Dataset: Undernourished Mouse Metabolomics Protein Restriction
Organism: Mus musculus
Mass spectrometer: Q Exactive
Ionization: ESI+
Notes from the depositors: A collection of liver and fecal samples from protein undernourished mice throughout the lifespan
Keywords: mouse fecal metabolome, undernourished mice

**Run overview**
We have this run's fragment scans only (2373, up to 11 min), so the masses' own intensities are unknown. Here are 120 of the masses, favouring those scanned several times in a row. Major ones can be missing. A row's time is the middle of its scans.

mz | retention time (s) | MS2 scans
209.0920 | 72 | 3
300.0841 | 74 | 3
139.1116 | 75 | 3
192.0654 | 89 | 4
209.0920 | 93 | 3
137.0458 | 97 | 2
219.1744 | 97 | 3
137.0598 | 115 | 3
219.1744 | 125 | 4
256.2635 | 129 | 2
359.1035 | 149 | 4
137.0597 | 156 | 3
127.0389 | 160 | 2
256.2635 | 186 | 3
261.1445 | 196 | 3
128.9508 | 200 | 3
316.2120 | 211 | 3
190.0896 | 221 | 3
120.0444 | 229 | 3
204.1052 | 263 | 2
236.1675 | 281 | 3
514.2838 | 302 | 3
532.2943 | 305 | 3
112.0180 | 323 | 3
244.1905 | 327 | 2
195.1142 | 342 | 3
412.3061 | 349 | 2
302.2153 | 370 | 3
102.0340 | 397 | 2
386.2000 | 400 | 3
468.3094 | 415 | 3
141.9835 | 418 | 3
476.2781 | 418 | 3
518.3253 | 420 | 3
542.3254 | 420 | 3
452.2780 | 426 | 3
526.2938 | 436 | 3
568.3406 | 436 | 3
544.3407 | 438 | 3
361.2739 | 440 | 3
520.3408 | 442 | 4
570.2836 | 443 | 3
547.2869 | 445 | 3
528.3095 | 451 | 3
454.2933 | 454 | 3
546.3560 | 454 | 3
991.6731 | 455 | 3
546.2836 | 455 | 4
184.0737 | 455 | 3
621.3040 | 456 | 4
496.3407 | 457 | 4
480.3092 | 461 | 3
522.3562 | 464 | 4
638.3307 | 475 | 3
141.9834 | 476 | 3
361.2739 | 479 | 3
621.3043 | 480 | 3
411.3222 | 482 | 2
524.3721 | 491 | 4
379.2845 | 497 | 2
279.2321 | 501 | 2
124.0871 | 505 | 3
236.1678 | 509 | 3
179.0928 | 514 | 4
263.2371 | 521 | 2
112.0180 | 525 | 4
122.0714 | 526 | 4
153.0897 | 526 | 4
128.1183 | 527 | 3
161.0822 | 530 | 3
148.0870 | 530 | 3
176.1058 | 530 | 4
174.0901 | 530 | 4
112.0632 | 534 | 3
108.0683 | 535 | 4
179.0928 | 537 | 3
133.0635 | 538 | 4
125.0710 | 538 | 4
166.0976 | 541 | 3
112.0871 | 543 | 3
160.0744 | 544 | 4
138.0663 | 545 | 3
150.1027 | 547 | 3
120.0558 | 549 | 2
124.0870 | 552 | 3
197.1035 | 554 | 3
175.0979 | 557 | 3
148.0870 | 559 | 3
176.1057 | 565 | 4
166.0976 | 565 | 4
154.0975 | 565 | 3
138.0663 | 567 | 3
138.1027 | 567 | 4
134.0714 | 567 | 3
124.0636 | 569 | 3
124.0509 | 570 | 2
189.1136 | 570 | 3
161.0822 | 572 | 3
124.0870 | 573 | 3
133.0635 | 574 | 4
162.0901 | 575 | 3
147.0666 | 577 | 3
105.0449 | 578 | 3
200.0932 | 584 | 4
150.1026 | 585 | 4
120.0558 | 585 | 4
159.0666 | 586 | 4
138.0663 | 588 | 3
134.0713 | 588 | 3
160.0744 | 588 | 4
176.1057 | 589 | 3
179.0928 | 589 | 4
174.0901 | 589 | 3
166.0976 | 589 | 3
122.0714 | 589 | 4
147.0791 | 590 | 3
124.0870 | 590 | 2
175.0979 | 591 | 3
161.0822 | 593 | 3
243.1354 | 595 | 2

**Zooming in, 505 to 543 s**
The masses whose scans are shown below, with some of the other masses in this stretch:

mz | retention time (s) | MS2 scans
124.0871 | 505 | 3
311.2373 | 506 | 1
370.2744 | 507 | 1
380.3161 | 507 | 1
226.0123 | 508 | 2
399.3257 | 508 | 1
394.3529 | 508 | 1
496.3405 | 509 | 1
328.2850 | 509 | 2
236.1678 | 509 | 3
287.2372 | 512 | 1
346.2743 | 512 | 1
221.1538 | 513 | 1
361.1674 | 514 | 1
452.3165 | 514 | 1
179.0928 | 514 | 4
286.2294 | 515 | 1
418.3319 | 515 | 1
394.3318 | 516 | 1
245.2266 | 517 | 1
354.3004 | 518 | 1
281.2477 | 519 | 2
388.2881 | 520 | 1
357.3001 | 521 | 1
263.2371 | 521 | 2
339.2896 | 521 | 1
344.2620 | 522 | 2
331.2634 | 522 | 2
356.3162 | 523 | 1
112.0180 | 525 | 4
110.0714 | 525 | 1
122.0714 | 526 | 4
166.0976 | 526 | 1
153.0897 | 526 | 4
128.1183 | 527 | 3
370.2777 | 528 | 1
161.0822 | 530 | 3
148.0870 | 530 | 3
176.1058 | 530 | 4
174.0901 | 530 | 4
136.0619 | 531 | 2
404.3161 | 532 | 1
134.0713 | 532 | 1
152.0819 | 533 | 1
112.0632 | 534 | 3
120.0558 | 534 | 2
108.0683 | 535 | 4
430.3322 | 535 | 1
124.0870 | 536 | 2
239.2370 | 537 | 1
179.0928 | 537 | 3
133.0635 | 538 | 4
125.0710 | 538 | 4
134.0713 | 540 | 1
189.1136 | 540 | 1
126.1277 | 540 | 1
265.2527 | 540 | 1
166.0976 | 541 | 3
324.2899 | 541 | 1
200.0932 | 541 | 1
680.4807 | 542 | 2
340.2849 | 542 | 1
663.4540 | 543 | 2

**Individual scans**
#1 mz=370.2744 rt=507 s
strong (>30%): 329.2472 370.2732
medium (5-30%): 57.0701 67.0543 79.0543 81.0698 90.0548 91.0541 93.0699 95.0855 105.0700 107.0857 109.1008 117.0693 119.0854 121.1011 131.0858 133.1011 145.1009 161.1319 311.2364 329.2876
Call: Composition C24H36NO2+; not identified further. Another ion of the same compound would help confirm this.
Assigned peaks: 57.0701 = C4H9+; 67.0543 = C5H7+; 79.0543 = C6H7+; 81.0698 = C6H9+; 90.0548 = C3H8NO2+; 91.0541 = C7H7+; 93.0699 = C7H9+; 95.0855 = C7H11+; 105.0700 = C8H9+; 107.0857 = C8H11+; 109.1008 = C8H13+; 117.0693 = C9H9+; 119.0854 = C9H11+; 121.1011 = C9H13+; 131.0858 = C10H11+; 133.1011 = C10H13+; 145.1009 = C11H13+; 161.1319 = C12H17+; 311.2364 = C22H31O+; 329.2472 = C22H33O2+; 370.2732 = C24H36NO2+ precursor

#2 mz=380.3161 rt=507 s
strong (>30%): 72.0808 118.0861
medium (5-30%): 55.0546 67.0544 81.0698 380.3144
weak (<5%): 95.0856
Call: C23H42NO3+; most likely C23H41NO3 as [M+H]+. No structure assigned. Likely class: Carboxylic acids and derivatives.
Assigned peaks: 55.0546 = C4H7+; 67.0544 = C5H7+; 72.0808 = C4H10N+; 81.0698 = C6H9+; 95.0856 = C7H11+; 118.0861 = C5H12NO2+; 380.3144 = C23H42NO3+ precursor

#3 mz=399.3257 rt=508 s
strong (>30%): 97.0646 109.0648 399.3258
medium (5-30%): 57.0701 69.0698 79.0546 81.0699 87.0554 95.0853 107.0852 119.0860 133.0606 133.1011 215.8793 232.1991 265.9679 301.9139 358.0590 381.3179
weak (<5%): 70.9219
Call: Composition C27H43O2+; not identified further. Likely class: Steroids and steroid derivatives.
Structure candidates for C27H42O2 [M+H]+, most likely first: C=CC(C)(C)C(O)C(C)C1CCC2C3CCC4=CC(=O)CCC4(C)C3CCC12C (0.08); CC(C)=CCC(O)C(C)C1CCC2C3CCC4=CC(=O)CCC4(C)C3CCC12C (0.07); CC(C)C(O)C=CC(C)C1CCC2C3CCC4=CC(=O)CCC4(C)C3CCC12C (0.07); CC(C1CCC(C)(C)O1)C1CCC2C3CCC4=CC(=O)CCC4(C)C3CCC12C (0.05); C=CC(C)CC(O)C(C)C1CCC2C3CCC4=CC(=O)CCC4(C)C3CCC12C (0.05); other (0.68)
Assigned peaks: 57.0701 = C4H9+; 69.0698 = C5H9+; 79.0546 = C6H7+; 81.0699 = C6H9+; 95.0853 = C7H11+; 97.0646 = C6H9O+; 107.0852 = C8H11+; 109.0648 = C7H9O+; 119.0860 = C9H11+; 133.1011 = C10H13+; 399.3258 = C27H43O2+ precursor

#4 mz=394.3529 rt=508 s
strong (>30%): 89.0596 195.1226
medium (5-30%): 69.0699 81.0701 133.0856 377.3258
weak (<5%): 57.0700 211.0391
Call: C21H48NO5+; most likely C21H44O5 as [M+NH4]+. No structure assigned. Likely class: Organooxygen compounds.
Assigned peaks: 57.0700 = C4H9+; 69.0699 = C5H9+; 81.0701 = C6H9+; 195.1226 = C8H19O5+; 377.3258 = C21H45O5+

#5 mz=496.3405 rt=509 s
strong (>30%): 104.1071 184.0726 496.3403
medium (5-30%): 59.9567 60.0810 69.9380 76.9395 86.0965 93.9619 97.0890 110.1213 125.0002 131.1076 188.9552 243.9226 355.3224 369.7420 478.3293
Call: Composition C24H51NO7P+; not identified further. Likely class: Glycerophospholipids.
Assigned peaks: 60.0810 = C3H10N+; 86.0965 = C5H12N+; 104.1071 = C5H14NO+; 125.0002 = C2H6O4P+; 131.1076 = C7H15O2+; 184.0726 = C5H15NO4P+; 478.3293 = C24H49NO6P+; 496.3403 = C24H51NO7P+ precursor

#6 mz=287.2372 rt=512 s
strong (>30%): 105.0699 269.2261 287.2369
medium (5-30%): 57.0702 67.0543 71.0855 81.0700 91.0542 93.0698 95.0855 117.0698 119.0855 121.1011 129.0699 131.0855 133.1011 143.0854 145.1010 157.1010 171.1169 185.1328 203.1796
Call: Composition C20H31O+; not identified further.
Assigned peaks: 57.0702 = C4H9+; 67.0543 = C5H7+; 71.0855 = C5H11+; 81.0700 = C6H9+; 91.0542 = C7H7+; 93.0698 = C7H9+; 95.0855 = C7H11+; 105.0699 = C8H9+; 117.0698 = C9H9+; 119.0855 = C9H11+; 121.1011 = C9H13+; 129.0699 = C10H9+; 131.0855 = C10H11+; 133.1011 = C10H13+; 143.0854 = C11H11+; 145.1010 = C11H13+; 157.1010 = C12H13+; 171.1169 = C13H15+; 185.1328 = C14H17+; 203.1796 = C15H23+; 269.2261 = C20H29+; 287.2369 = C20H31O+ precursor

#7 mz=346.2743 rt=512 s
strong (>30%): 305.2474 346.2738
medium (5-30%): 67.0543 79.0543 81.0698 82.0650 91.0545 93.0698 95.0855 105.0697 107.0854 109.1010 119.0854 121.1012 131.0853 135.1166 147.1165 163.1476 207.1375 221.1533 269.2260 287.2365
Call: Composition C22H36NO2+; not identified further.
Assigned peaks: 67.0543 = C5H7+; 79.0543 = C6H7+; 81.0698 = C6H9+; 82.0650 = C5H8N+; 91.0545 = C7H7+; 93.0698 = C7H9+; 95.0855 = C7H11+; 105.0697 = C8H9+; 107.0854 = C8H11+; 109.1010 = C8H13+; 119.0854 = C9H11+; 121.1012 = C9H13+; 131.0853 = C10H11+; 135.1166 = C10H15+; 147.1165 = C11H15+; 163.1476 = C12H19+; 207.1375 = C13H19O2+; 221.1533 = C14H21O2+; 269.2260 = C20H29+; 287.2365 = C20H31O+; 305.2474 = C20H33O2+; 346.2738 = C22H36NO2+ precursor

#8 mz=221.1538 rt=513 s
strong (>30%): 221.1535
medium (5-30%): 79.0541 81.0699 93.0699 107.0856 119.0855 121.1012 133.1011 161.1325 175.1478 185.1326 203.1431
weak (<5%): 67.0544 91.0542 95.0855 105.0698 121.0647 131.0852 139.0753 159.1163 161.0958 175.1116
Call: Composition C14H21O2+; not identified further.
Assigned peaks: 67.0544 = C5H7+; 79.0541 = C6H7+; 81.0699 = C6H9+; 91.0542 = C7H7+; 93.0699 = C7H9+; 95.0855 = C7H11+; 105.0698 = C8H9+; 107.0856 = C8H11+; 119.0855 = C9H11+; 121.0647 = C8H9O+; 121.1012 = C9H13+; 131.0852 = C10H11+; 133.1011 = C10H13+; 139.0753 = C8H11O2+; 159.1163 = C12H15+; 161.0958 = C11H13O+; 161.1325 = C12H17+; 175.1116 = C12H15O+; 175.1478 = C13H19+; 185.1326 = C14H17+; 203.1431 = C14H19O+; 221.1535 = C14H21O2+ precursor

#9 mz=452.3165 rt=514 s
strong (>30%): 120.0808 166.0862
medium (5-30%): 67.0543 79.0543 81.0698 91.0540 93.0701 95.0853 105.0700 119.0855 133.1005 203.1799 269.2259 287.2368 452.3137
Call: C29H42NO3+; most likely C29H41NO3 as [M+H]+. No structure assigned. Likely class: Carboxylic acids and derivatives.
Assigned peaks: 67.0543 = C5H7+; 79.0543 = C6H7+; 81.0698 = C6H9+; 91.0540 = C7H7+; 93.0701 = C7H9+; 95.0853 = C7H11+; 105.0700 = C8H9+; 119.0855 = C9H11+; 120.0808 = C8H10N+; 133.1005 = C10H13+; 166.0862 = C9H12NO2+; 203.1799 = C15H23+; 269.2259 = C20H29+; 287.2368 = C20H31O+; 452.3137 = C29H42NO3+ precursor

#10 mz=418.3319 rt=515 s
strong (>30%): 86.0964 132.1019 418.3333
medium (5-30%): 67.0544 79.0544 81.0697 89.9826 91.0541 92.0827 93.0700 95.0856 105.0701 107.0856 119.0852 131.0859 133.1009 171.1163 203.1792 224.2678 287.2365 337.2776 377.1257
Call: C26H44NO3+; most likely C26H43NO3 as [M+H]+. No structure assigned. Likely class: Carboxylic acids and derivatives.
Assigned peaks: 67.0544 = C5H7+; 79.0544 = C6H7+; 81.0697 = C6H9+; 86.0964 = C5H12N+; 91.0541 = C7H7+; 93.0700 = C7H9+; 95.0856 = C7H11+; 105.0701 = C8H9+; 107.0856 = C8H11+; 119.0852 = C9H11+; 131.0859 = C10H11+; 132.1019 = C6H14NO2+; 133.1009 = C10H13+; 171.1163 = C13H15+; 203.1792 = C15H23+; 287.2365 = C20H31O+; 418.3333 = C26H44NO3+ precursor

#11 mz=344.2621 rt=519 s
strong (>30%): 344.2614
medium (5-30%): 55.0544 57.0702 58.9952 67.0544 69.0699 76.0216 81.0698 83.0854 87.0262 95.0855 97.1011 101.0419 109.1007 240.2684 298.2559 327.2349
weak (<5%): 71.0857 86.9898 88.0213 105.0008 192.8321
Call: C19H38NO2S+; most likely C19H37NO2S as [M+H]+. No structure assigned. Likely class: Carboxylic acids and derivatives.
Structure candidates for C19H37NO2S [M+H]+, most likely first: CCCCCCCCCCCCCCCC1NC(C(=O)O)CS1 (in silico) (0.21); other (0.79)
Assigned peaks: 55.0544 = C4H7+; 57.0702 = C4H9+; 58.9952 = C2H3S+; 67.0544 = C5H7+; 69.0699 = C5H9+; 71.0857 = C5H11+; 76.0216 = C2H6NS+; 81.0698 = C6H9+; 83.0854 = C6H11+; 86.9898 = C3H3OS+; 87.0262 = C4H7S+; 88.0213 = C3H6NS+; 95.0855 = C7H11+; 97.1011 = C7H13+; 101.0419 = C5H9S+; 105.0008 = C3H5O2S+; 109.1007 = C8H13+; 240.2684 = C16H34N+; 298.2559 = C18H36NS+; 327.2349 = C19H35O2S+; 344.2614 = C19H38NO2S+ precursor

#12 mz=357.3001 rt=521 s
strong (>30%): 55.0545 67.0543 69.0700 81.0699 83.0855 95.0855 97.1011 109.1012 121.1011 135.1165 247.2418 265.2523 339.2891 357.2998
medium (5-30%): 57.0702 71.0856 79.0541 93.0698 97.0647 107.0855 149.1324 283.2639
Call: Lipid MG 18:1 (C21H40O4, [M+H]+); chains and positions are not fixed.
Assigned peaks: 55.0545 = C4H7+; 57.0702 = C4H9+; 67.0543 = C5H7+; 69.0700 = C5H9+; 71.0856 = C5H11+; 79.0541 = C6H7+; 81.0699 = C6H9+; 83.0855 = C6H11+; 93.0698 = C7H9+; 95.0855 = C7H11+; 97.0647 = C6H9O+; 97.1011 = C7H13+; 107.0855 = C8H11+; 109.1012 = C8H13+; 121.1011 = C9H13+; 135.1165 = C10H15+; 149.1324 = C11H17+; 247.2418 = C18H31+; 265.2523 = C18H33O+; 283.2639 = C18H35O2+; 339.2891 = C21H39O3+; 357.2998 = C21H41O4+ precursor

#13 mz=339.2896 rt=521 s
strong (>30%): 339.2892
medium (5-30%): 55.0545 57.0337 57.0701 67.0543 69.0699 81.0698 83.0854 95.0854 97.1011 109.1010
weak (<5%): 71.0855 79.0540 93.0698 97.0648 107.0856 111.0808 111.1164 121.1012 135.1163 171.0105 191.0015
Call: Appears at about the same time as scan 12, and together they fit one molecule, C21H40O4, as [M+H]+ there and [M+H-H2O]+ here. So this ion is probably C21H39O3+.
Assigned peaks: 55.0545 = C4H7+; 57.0337 = C3H5O+; 57.0701 = C4H9+; 67.0543 = C5H7+; 69.0699 = C5H9+; 71.0855 = C5H11+; 79.0540 = C6H7+; 81.0698 = C6H9+; 83.0854 = C6H11+; 93.0698 = C7H9+; 95.0854 = C7H11+; 97.0648 = C6H9O+; 97.1011 = C7H13+; 107.0856 = C8H11+; 109.1010 = C8H13+; 111.0808 = C7H11O+; 111.1164 = C8H15+; 121.1012 = C9H13+; 135.1163 = C10H15+; 339.2892 = C21H39O3+ precursor

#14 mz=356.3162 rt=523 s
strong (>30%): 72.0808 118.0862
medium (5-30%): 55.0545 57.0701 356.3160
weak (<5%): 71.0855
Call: C21H42NO3+; most likely C21H41NO3 as [M+H]+. No structure assigned. Likely class: Carboxylic acids and derivatives.
Assigned peaks: 55.0545 = C4H7+; 57.0701 = C4H9+; 71.0855 = C5H11+; 72.0808 = C4H10N+; 118.0862 = C5H12NO2+; 356.3160 = C21H42NO3+ precursor

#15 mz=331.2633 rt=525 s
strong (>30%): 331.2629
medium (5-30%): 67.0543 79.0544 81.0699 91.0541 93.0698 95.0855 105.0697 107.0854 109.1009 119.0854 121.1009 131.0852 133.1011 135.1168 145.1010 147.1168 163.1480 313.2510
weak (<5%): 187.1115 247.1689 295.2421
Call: Composition C22H35O2+; not identified further. Likely class: Fatty Acyls.
Assigned peaks: 67.0543 = C5H7+; 79.0544 = C6H7+; 81.0699 = C6H9+; 91.0541 = C7H7+; 93.0698 = C7H9+; 95.0855 = C7H11+; 105.0697 = C8H9+; 107.0854 = C8H11+; 109.1009 = C8H13+; 119.0854 = C9H11+; 121.1009 = C9H13+; 131.0852 = C10H11+; 133.1011 = C10H13+; 135.1168 = C10H15+; 145.1010 = C11H13+; 147.1168 = C11H15+; 163.1480 = C12H19+; 187.1115 = C13H15O+; 247.1689 = C16H23O2+; 295.2421 = C22H31+; 331.2629 = C22H35O2+ precursor

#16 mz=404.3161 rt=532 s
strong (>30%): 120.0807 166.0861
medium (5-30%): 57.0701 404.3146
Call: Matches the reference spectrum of Phe-C16:0. Formula C25H41NO3, ion [M+H]+, structure CCCCCCCCCCCCCCCC(=O)NC(Cc1ccccc1)C(=O)O. Alternative with the same formula: FA 16:0 amide of phenylalanine.
Assigned peaks: 57.0701 = C4H9+; 120.0807 = C8H10N+; 166.0861 = C9H12NO2+; 404.3146 = C25H42NO3+ precursor

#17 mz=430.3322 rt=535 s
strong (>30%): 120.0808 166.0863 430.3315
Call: C27H44NO3+; most likely C27H43NO3 as [M+H]+. No structure assigned. Likely class: Carboxylic acids and derivatives.
Assigned peaks: 120.0808 = C8H10N+; 166.0863 = C9H12NO2+; 430.3315 = C27H44NO3+ precursor

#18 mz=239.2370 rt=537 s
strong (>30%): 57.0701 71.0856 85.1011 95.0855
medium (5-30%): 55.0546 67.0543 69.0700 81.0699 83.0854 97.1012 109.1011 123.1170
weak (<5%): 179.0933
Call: Composition C16H31O+; not identified further. Likely class: Fatty Acyls.
Assigned peaks: 55.0546 = C4H7+; 57.0701 = C4H9+; 67.0543 = C5H7+; 69.0700 = C5H9+; 71.0856 = C5H11+; 81.0699 = C6H9+; 83.0854 = C6H11+; 85.1011 = C6H13+; 95.0855 = C7H11+; 97.1012 = C7H13+; 109.1011 = C8H13+; 123.1170 = C9H15+

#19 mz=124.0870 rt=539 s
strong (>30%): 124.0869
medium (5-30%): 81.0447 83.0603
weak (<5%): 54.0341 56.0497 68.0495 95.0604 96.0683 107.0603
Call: Composition C6H10N3+; not identified further.
Assigned peaks: 54.0341 = C3H4N+; 56.0497 = C3H6N+; 68.0495 = C4H6N+; 81.0447 = C4H5N2+; 83.0603 = C4H7N2+; 95.0604 = C5H7N2+; 107.0603 = C6H7N2+; 124.0869 = C6H10N3+ precursor

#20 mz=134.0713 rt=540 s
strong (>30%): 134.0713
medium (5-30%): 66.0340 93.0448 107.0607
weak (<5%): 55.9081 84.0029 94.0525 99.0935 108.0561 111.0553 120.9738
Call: Composition C7H8N3+; not identified further.
Assigned peaks: 66.0340 = C4H4N+; 93.0448 = C5H5N2+; 94.0525 = C5H6N2+•; 107.0607 = C6H7N2+; 108.0561 = C5H6N3+; 134.0713 = C7H8N3+ precursor

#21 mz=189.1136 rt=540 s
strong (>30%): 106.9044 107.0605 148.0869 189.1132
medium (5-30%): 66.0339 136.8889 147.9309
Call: Composition C10H13N4+; not identified further.
Assigned peaks: 66.0339 = C4H4N+; 107.0605 = C6H7N2+; 148.0869 = C8H10N3+; 189.1132 = C10H13N4+ precursor

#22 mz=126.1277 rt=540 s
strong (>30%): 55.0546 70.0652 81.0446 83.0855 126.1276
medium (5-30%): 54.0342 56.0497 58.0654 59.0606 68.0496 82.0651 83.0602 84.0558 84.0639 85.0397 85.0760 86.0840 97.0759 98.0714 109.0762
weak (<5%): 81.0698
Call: Composition C8H16N+; not identified further.
Assigned peaks: 54.0342 = C3H4N+; 55.0546 = C4H7+; 56.0497 = C3H6N+; 58.0654 = C3H8N+; 68.0496 = C4H6N+; 70.0652 = C4H8N+; 81.0698 = C6H9+; 82.0651 = C5H8N+; 83.0855 = C6H11+; 126.1276 = C8H16N+ precursor

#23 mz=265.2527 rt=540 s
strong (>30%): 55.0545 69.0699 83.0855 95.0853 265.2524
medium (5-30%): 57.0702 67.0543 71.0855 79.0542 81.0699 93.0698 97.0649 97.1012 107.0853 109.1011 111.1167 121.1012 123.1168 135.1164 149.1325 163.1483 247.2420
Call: Composition C18H33O+; not identified further. Likely class: Fatty Acyls.
Assigned peaks: 55.0545 = C4H7+; 57.0702 = C4H9+; 67.0543 = C5H7+; 69.0699 = C5H9+; 71.0855 = C5H11+; 79.0542 = C6H7+; 81.0699 = C6H9+; 83.0855 = C6H11+; 93.0698 = C7H9+; 95.0853 = C7H11+; 97.0649 = C6H9O+; 97.1012 = C7H13+; 107.0853 = C8H11+; 109.1011 = C8H13+; 111.1167 = C8H15+; 121.1012 = C9H13+; 123.1168 = C9H15+; 135.1164 = C10H15+; 149.1325 = C11H17+; 163.1483 = C12H19+; 247.2420 = C18H31+; 265.2524 = C18H33O+ precursor

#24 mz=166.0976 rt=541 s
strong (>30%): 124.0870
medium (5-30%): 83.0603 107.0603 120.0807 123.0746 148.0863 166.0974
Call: C8H12N3O+; most likely C8H11N3O as [M+H]+. No structure assigned.
Assigned peaks: 83.0603 = C4H7N2+; 107.0603 = C6H7N2+; 124.0870 = C6H10N3+; 148.0863 = C8H10N3+; 166.0974 = C8H12N3O+ precursor

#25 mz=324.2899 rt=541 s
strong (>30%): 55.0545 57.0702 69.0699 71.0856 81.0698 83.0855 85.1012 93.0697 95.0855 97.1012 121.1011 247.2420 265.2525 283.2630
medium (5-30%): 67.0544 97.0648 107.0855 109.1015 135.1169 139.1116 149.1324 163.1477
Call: Composition C20H38NO2+; not identified further.
Assigned peaks: 55.0545 = C4H7+; 57.0702 = C4H9+; 67.0544 = C5H7+; 69.0699 = C5H9+; 71.0856 = C5H11+; 81.0698 = C6H9+; 83.0855 = C6H11+; 85.1012 = C6H13+; 93.0697 = C7H9+; 95.0855 = C7H11+; 97.0648 = C6H9O+; 97.1012 = C7H13+; 107.0855 = C8H11+; 109.1015 = C8H13+; 121.1011 = C9H13+; 135.1169 = C10H15+; 139.1116 = C9H15O+; 149.1324 = C11H17+; 163.1477 = C12H19+; 247.2420 = C18H31+; 265.2525 = C18H33O+; 283.2630 = C18H35O2+

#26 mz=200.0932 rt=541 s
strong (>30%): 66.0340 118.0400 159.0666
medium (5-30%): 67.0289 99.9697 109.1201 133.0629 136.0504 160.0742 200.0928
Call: Composition C10H10N5+; not identified further.
Assigned peaks: 66.0340 = C4H4N+; 67.0289 = C3H3N2+; 118.0400 = C6H4N3+; 159.0666 = C8H7N4+; 160.0742 = C8H8N4+•; 200.0928 = C10H10N5+ precursor

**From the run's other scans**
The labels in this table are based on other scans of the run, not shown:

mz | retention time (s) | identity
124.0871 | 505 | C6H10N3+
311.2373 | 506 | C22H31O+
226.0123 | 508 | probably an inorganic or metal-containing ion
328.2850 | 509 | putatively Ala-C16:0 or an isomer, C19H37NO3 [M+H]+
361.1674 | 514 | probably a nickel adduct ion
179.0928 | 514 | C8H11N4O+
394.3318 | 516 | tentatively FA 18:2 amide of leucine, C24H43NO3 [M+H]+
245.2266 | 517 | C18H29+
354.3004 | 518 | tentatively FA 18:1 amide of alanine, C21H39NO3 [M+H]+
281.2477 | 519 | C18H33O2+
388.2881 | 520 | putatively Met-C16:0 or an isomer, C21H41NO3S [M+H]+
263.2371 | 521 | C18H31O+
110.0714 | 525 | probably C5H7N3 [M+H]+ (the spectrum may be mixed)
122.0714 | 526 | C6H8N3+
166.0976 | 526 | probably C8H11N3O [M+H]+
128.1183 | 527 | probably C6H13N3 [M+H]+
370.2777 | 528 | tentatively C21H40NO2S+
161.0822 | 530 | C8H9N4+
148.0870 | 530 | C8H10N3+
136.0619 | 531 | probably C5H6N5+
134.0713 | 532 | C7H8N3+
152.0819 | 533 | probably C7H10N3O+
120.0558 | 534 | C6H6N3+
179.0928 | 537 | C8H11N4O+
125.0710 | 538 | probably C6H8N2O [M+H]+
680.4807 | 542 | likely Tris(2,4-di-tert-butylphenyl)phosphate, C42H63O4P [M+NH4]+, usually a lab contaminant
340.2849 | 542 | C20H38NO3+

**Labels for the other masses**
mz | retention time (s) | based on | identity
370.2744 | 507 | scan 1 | probably C24H36NO2+
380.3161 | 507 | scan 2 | probably C23H41NO3 [M+H]+
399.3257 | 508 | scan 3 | C27H43O2+
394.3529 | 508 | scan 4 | probably C21H44O5 [M+NH4]+
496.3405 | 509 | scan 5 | C24H51NO7P+
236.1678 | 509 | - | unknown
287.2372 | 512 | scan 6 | C20H31O+
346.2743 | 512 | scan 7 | C22H36NO2+
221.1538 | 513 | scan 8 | C14H21O2+
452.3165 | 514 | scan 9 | probably C29H41NO3 [M+H]+
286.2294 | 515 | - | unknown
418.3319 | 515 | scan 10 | probably C26H43NO3 [M+H]+
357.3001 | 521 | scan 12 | MG 18:1, C21H40O4 [M+H]+
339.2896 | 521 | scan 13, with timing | probably [M+H-H2O]+ of the molecule that gives 357.3001 (MG 18:1)
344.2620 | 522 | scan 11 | probably C19H37NO2S [M+H]+
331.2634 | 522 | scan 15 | C22H35O2+
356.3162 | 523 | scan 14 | probably C21H41NO3 [M+H]+
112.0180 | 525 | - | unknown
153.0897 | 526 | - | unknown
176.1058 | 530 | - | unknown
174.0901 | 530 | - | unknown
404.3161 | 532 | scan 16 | putatively Phe-C16:0 or an isomer, C25H41NO3 [M+H]+
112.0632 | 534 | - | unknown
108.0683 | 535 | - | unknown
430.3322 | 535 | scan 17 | probably C27H43NO3 [M+H]+
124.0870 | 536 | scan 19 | C6H10N3+
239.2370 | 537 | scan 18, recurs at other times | C16H31O+ (perhaps background, or a peak's tail)
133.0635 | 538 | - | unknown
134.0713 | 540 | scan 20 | C7H8N3+
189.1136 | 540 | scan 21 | C10H13N4+
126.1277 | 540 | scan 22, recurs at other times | C8H16N+ (perhaps background, or a peak's tail)
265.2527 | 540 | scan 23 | C18H33O+
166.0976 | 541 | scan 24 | probably C8H11N3O [M+H]+
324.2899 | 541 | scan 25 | C20H38NO2+
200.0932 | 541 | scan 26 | C10H10N5+
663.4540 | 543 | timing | probably [M+H]+ of the molecule that gives 680.4807 (likely Tris(2,4-di-tert-butylphenyl)phosphate), usually a lab contaminant

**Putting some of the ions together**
- At 521 s, 2 masses probably come from one molecule, MG 18:1 (C21H40O4): 357.3001 [M+H]+ and 339.2896 [M+H-H2O]+.
- At 542 s, 2 masses probably come from one molecule, likely Tris(2,4-di-tert-butylphenyl)phosphate (C42H63O4P), usually a lab contaminant: 680.4807 [M+NH4]+ and 663.4540 [M+H]+.